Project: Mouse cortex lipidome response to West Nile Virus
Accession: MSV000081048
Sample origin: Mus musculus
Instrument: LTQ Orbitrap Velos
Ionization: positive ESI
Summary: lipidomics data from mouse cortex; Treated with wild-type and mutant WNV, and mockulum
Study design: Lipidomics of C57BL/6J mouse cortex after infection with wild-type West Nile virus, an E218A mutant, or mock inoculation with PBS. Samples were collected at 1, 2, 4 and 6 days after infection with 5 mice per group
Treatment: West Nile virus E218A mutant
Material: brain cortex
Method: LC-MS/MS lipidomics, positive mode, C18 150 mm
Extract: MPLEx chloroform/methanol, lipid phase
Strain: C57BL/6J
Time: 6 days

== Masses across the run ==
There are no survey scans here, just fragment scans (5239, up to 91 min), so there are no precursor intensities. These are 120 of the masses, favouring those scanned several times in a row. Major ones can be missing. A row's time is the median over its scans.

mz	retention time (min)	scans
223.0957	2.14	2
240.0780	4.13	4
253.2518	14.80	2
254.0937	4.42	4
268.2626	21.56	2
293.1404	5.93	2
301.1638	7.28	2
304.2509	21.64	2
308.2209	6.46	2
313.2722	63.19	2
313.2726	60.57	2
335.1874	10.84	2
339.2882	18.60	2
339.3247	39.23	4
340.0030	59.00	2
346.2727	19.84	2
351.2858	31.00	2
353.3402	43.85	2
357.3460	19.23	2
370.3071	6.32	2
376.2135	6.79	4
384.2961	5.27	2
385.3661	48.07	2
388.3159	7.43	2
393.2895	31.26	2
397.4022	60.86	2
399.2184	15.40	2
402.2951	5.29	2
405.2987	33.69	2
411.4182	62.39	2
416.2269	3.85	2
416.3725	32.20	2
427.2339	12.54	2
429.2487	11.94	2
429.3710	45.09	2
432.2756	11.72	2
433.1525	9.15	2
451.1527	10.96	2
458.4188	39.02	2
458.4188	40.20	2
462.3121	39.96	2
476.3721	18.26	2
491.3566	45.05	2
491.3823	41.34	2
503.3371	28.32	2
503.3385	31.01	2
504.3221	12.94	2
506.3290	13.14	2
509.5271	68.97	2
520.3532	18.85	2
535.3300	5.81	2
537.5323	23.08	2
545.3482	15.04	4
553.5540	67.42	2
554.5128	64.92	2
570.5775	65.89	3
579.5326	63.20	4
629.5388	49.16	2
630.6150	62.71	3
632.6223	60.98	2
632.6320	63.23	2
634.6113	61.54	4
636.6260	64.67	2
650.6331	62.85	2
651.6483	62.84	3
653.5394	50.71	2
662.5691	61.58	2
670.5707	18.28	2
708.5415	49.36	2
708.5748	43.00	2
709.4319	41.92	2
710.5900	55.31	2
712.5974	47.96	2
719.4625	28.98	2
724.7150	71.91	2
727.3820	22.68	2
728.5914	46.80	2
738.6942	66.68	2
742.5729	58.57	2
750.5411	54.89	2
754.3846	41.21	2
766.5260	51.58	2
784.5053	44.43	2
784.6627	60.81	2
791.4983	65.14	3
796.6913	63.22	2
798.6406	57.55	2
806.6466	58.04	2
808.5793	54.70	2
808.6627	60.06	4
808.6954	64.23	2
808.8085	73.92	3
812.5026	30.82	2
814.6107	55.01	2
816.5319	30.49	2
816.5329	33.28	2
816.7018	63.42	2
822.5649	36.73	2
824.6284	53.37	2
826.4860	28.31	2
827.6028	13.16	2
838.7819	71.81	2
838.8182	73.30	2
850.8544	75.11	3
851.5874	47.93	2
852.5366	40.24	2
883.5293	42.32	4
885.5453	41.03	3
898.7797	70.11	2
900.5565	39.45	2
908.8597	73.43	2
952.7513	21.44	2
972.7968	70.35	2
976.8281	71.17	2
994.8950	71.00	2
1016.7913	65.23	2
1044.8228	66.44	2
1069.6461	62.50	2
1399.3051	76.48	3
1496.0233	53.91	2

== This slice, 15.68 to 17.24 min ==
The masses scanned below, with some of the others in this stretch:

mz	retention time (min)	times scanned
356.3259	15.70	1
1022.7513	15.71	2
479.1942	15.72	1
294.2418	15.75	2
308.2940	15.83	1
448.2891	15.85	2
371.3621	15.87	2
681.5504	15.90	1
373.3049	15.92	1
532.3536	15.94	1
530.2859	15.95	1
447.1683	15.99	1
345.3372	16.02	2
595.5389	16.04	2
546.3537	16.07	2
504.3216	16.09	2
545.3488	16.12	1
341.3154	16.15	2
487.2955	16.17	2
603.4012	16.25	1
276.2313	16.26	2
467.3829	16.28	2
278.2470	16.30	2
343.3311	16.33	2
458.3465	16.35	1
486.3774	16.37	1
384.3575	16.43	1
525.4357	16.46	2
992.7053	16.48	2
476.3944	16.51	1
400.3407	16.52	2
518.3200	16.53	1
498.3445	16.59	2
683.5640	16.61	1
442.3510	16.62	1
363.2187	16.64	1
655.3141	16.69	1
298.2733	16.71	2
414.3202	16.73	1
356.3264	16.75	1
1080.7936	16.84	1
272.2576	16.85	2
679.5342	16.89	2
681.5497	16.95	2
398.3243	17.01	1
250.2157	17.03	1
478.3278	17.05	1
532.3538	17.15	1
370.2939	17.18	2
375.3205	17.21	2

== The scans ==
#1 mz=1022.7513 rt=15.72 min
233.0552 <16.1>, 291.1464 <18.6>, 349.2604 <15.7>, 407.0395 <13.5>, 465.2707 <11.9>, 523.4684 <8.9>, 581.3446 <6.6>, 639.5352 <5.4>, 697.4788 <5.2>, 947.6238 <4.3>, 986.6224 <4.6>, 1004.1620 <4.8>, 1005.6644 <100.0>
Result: Ion formula probably C51H108NO18+. A better scan would help confirm this. Much of the strong signal is not assigned to this ion.

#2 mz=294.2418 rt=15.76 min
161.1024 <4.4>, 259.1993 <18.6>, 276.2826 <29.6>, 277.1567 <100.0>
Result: Ion formula probably C18H32NO2+. Much of the strong signal is not assigned to this ion.

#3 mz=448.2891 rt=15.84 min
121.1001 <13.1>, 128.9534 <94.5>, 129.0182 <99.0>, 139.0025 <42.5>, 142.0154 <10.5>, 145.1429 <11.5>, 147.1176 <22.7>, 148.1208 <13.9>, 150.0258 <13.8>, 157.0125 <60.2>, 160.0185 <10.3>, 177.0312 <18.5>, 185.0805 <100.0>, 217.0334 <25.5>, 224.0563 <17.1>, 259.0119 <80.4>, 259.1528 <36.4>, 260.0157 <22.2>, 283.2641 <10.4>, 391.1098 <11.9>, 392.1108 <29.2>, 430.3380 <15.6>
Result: Ion formula probably C22H42NO8+.
Annotated peaks:
  129.0182: C5H5O4+
  147.1176: C11H15+
  157.0125: C6H5O5+
  185.0805: C9H13O4+
  217.0334: C8H9O7+
  224.0563: C10H10NO5+
  259.1528: C13H23O5+
  283.2641: C18H35O2+

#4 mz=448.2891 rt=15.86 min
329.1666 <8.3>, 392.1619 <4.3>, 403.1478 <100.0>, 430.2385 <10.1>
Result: Ion formula probably C22H42NO8+. A better scan would help confirm this. Much of the strong signal is not assigned to this ion.

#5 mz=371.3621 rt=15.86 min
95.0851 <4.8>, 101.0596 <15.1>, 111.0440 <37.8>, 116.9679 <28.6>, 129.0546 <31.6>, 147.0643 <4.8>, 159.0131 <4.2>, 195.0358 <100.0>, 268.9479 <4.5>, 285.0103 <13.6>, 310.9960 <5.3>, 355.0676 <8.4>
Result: By mass alone: 129.0546 C6H9O3+, 111.0440 C6H7O2+, 101.0596 C5H9O2+.

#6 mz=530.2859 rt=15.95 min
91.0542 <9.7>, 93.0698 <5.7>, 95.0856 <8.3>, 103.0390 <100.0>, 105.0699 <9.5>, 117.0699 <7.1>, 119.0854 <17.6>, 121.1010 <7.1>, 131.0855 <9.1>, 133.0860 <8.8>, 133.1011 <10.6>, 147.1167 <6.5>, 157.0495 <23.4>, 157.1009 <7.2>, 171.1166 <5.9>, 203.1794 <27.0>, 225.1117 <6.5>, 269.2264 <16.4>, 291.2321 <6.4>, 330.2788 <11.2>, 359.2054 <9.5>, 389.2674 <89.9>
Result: Ion C26H45NO8P+, likely [M+H]+ of C26H44NO8P; structure open. Likely class: Glycerophospholipids.
Structure candidates for C26H44NO8P [M+H]+, most likely first:
  0.07 CCCCCC=CCC=CCC=CCC=CCCCC(=O)OCC(COP(=O)(O)OCCN)OC=O (in silico)
  0.06 CCCCCC=CCC=CCC=CCC=CCCCC(=O)OC(COC=O)COP(=O)(O)OCCN (in silico)
  0.87 other
Annotated peaks:
  91.0542: C7H7+
  93.0698: C7H9+
  95.0856: C7H11+
  103.0390: C4H7O3+
  105.0699: C8H9+
  117.0699: C9H9+
  119.0854: C9H11+
  121.1010: C9H13+
  131.0855: C10H11+
  133.0860: C6H13O3+
  133.1011: C10H13+
  147.1167: C11H15+
  157.0495: C7H9O4+
  157.1009: C12H13+
  171.1166: C13H15+
  203.1794: C15H23+
  225.1117: C12H17O4+
  269.2264: C20H29+
  291.2321: C19H31O2+
  330.2788: C22H36NO+
  389.2674: C24H37O4+

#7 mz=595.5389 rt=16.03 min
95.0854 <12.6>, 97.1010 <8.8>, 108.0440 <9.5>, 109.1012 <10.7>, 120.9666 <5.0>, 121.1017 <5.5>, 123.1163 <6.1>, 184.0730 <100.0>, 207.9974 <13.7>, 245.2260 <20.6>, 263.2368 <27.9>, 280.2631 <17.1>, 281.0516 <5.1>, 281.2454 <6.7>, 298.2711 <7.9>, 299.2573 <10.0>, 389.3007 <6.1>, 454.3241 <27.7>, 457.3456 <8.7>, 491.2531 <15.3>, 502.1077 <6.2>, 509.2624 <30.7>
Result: By mass alone: 123.1163 C9H15+, 121.1017 C9H13+, 109.1012 C8H13+, 97.1010 C7H13+, 95.0854 C7H11+.

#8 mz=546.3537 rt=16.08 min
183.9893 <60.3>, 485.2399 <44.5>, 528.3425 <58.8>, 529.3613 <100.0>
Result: Composition C28H53NO7P+; not identified further. A better scan would help confirm this. Much of the strong signal is not assigned to this ion.

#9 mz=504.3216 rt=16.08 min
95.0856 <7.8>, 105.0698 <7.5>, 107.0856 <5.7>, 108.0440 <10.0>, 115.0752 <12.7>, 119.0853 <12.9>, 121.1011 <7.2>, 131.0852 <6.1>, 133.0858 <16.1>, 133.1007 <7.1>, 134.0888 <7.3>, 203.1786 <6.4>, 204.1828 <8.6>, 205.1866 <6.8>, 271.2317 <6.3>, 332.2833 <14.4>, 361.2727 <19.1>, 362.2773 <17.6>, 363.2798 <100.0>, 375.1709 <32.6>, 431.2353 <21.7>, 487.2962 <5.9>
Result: By mass alone: 133.1007 C10H13+, 133.0858 C6H13O3+, 131.0852 C10H11+, 121.1011 C9H13+, 119.0853 C9H11+, 115.0752 C6H11O2+, 107.0856 C8H11+, 105.0698 C8H9+, 95.0856 C7H11+.

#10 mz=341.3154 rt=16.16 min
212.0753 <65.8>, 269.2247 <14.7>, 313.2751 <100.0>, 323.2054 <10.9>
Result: Ion formula probably C20H41N2O2+. Much of the strong signal is not assigned to this ion.

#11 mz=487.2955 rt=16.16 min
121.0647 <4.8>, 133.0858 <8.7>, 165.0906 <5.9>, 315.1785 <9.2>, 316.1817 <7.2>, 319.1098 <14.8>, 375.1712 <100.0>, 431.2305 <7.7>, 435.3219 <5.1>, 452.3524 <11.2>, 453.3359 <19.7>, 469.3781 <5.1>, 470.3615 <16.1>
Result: Tentatively CC(C)(C)c1cc2c(c(C(C)(C)C)c1)OP(=O)(O)Oc1c(cc(C(C)(C)C)cc1C(C)(C)C)C2 (C29H43O4P, [M+H]+).
Structure candidates for C29H43O4P [M+H]+, most likely first:
  0.59 CC(C)(C)c1cc2c(c(C(C)(C)C)c1)OP(=O)(O)Oc1c(cc(C(C)(C)C)cc1C(C)(C)C)C2
  0.41 other
Annotated peaks:
  121.0647: C8H9O+
  319.1098: C17H20O4P+
  375.1712: C21H28O4P+

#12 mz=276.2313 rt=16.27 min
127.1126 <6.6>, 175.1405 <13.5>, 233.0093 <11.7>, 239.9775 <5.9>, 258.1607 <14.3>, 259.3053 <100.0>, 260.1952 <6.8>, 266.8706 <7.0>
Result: Composition C18H30NO+; not identified further. A better scan would help confirm this. Much of the strong signal is not assigned to this ion.

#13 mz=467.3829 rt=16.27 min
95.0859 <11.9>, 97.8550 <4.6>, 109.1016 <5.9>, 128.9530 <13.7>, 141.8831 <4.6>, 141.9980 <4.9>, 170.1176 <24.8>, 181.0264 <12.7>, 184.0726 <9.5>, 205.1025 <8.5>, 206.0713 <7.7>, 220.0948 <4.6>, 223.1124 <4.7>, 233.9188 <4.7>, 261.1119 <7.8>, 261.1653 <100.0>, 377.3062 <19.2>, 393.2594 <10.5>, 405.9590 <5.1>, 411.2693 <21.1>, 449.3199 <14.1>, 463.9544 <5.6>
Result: Ion formula probably C27H51N2O4+. A better scan would help confirm this. Much of the strong signal is not assigned to this ion.

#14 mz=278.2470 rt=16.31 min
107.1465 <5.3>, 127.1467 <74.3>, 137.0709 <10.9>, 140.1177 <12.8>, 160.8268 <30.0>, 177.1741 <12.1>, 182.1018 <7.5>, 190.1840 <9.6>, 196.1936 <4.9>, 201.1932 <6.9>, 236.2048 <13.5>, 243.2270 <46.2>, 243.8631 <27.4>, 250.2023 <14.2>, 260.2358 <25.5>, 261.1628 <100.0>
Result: Composition C18H32NO+; not identified further. A better scan would help confirm this. Much of the strong signal is not assigned to this ion.

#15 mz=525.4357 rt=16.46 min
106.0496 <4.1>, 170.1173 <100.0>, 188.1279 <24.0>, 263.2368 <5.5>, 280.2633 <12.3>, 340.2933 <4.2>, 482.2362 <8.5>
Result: Ranked ion formulas (unconfirmed): C29H57N4O4+, score 0.26.

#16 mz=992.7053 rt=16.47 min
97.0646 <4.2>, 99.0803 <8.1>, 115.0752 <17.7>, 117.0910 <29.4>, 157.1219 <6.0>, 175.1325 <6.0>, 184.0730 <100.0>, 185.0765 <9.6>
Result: By mass alone: 117.0910 C6H13O2+, 115.0752 C6H11O2+, 99.0803 C6H11O+.

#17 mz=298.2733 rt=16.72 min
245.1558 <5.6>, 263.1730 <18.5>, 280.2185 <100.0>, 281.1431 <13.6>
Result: Composition C18H36NO2+; not identified further. Much of the strong signal is not assigned to this ion.

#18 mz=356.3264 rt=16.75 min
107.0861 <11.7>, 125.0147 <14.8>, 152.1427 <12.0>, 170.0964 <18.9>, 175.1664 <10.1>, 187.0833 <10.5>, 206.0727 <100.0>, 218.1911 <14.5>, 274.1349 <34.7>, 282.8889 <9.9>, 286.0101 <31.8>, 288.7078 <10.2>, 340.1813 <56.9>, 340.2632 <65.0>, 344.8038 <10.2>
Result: By mass alone: 152.1427 C10H18N+, 107.0861 C8H11+.

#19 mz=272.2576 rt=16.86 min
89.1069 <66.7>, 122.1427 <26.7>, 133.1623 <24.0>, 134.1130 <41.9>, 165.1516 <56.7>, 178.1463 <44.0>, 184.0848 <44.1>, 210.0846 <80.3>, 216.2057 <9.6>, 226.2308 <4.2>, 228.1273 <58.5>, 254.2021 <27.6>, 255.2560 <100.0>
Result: Composition C16H34NO2+; not identified further. Much of the strong signal is not assigned to this ion.

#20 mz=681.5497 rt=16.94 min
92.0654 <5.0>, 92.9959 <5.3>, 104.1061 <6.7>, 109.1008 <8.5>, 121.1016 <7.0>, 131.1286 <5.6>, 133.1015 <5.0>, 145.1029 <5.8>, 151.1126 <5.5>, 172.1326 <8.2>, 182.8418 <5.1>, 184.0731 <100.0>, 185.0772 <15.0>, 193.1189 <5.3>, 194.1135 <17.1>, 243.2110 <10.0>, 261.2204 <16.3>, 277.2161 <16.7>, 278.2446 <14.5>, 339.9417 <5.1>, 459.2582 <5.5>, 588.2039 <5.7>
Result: By mass alone: 133.1015 C10H13+, 131.1286 C5H15N4+, 121.1016 C9H13+, 109.1008 C8H13+.

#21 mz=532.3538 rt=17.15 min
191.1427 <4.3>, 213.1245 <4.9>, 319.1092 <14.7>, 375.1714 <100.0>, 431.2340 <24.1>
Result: Level 4: C31H50NO4P | [M+H]+.
Annotated peaks:
  191.1427: C13H19O+
  213.1245: C8H22O4P+
  319.1092: C17H20O4P+
  375.1714: C21H28O4P+
  431.2340: C25H36O4P+

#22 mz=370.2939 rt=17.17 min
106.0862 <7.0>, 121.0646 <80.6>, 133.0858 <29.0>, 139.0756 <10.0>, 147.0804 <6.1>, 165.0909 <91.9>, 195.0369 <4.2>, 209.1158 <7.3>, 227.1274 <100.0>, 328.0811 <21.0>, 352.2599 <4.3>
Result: Composition C21H40NO4+; not identified further.
Annotated peaks:
  121.0646: C8H9O+
  139.0756: C8H11O2+
  147.0804: C10H11O+
  165.0909: C10H13O2+
  227.1274: C12H19O4+

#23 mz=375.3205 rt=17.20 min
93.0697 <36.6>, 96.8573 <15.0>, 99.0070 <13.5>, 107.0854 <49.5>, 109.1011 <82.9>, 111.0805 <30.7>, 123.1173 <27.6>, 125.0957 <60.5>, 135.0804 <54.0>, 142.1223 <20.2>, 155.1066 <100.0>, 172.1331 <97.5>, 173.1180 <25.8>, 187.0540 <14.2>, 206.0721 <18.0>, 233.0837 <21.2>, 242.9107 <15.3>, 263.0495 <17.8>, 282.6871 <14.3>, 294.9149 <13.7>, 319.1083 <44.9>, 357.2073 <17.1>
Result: By mass alone: 172.1331 C9H18NO2+, 155.1066 C9H15O2+, 135.0804 C9H11O+, 123.1173 C9H15+, 111.0805 C7H11O+, 109.1011 C8H13+, 107.0854 C8H11+, 99.0070 C4H3O3+, 93.0697 C7H9+. Ranked ion formulas (unconfirmed): C20H43N2O4+, score 0.42.

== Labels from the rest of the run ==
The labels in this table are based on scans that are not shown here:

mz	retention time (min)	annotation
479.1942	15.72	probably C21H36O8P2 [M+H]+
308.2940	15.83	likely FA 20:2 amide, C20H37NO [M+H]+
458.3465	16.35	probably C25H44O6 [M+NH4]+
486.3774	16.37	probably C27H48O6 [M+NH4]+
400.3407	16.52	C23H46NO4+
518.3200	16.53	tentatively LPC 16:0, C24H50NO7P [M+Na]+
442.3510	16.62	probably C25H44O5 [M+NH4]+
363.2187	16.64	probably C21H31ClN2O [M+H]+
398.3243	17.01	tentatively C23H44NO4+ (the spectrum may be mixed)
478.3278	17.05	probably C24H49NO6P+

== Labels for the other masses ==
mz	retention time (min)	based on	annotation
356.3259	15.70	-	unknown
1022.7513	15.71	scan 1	tentatively C51H108NO18+ (the spectrum may be mixed)
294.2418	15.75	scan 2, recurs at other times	tentatively C18H32NO2+ (the spectrum may be mixed) (perhaps background, or a peak's tail)
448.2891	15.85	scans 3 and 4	tentatively C22H42NO8+
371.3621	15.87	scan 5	unknown
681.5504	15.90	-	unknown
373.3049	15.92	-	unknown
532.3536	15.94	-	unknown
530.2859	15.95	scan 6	probably C26H44NO8P [M+H]+
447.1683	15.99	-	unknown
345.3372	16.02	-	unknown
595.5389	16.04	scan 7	unknown
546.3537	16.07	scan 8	probably C28H53NO7P+ (the spectrum may be mixed)
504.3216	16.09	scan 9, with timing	probably [M+NH4]+ of the molecule that gives 487.2955 (C29H43O4P), usually a lab contaminant
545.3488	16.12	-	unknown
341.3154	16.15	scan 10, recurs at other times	tentatively C20H41N2O2+ (the spectrum may be mixed) (perhaps background, or a peak's tail)
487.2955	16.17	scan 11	tentatively CC(C)(C)c1cc2c(c(C(C)(C)C)c1)OP(=O)(O)Oc1c(cc(C(C)(C)C)cc1C(C)(C)C)C2, C29H43O4P [M+H]+, usually a lab contaminant
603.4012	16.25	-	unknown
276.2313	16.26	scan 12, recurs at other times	probably C18H30NO+ (the spectrum may be mixed) (perhaps background, or a peak's tail)
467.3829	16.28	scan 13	tentatively C27H51N2O4+ (the spectrum may be mixed)
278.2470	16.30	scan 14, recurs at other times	probably C18H32NO+ (the spectrum may be mixed) (perhaps background, or a peak's tail)
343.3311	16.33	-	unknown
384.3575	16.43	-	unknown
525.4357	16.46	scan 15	unknown
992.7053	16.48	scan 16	unknown
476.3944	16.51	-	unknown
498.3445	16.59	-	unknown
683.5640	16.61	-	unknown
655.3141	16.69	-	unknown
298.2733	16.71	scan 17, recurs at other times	probably C18H36NO2+ (the spectrum may be mixed) (perhaps background, or a peak's tail)
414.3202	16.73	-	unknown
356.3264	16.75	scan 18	unknown
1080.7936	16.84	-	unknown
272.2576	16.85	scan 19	probably C16H34NO2+ (the spectrum may be mixed)
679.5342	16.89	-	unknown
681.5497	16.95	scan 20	unknown
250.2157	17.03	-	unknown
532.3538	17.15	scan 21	probably C31H50NO4P [M+H]+
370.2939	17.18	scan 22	C21H40NO4+
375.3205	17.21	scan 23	unknown

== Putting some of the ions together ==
- At 16.17 min, 2 masses probably come from one molecule, tentatively CC(C)(C)c1cc2c(c(C(C)(C)C)c1)OP(=O)(O)Oc1c(cc(C(C)(C)C)cc1C(C)(C)C)C2 (C29H43O4P), usually a lab contaminant: 487.2955 [M+H]+ and 504.3216 [M+NH4]+.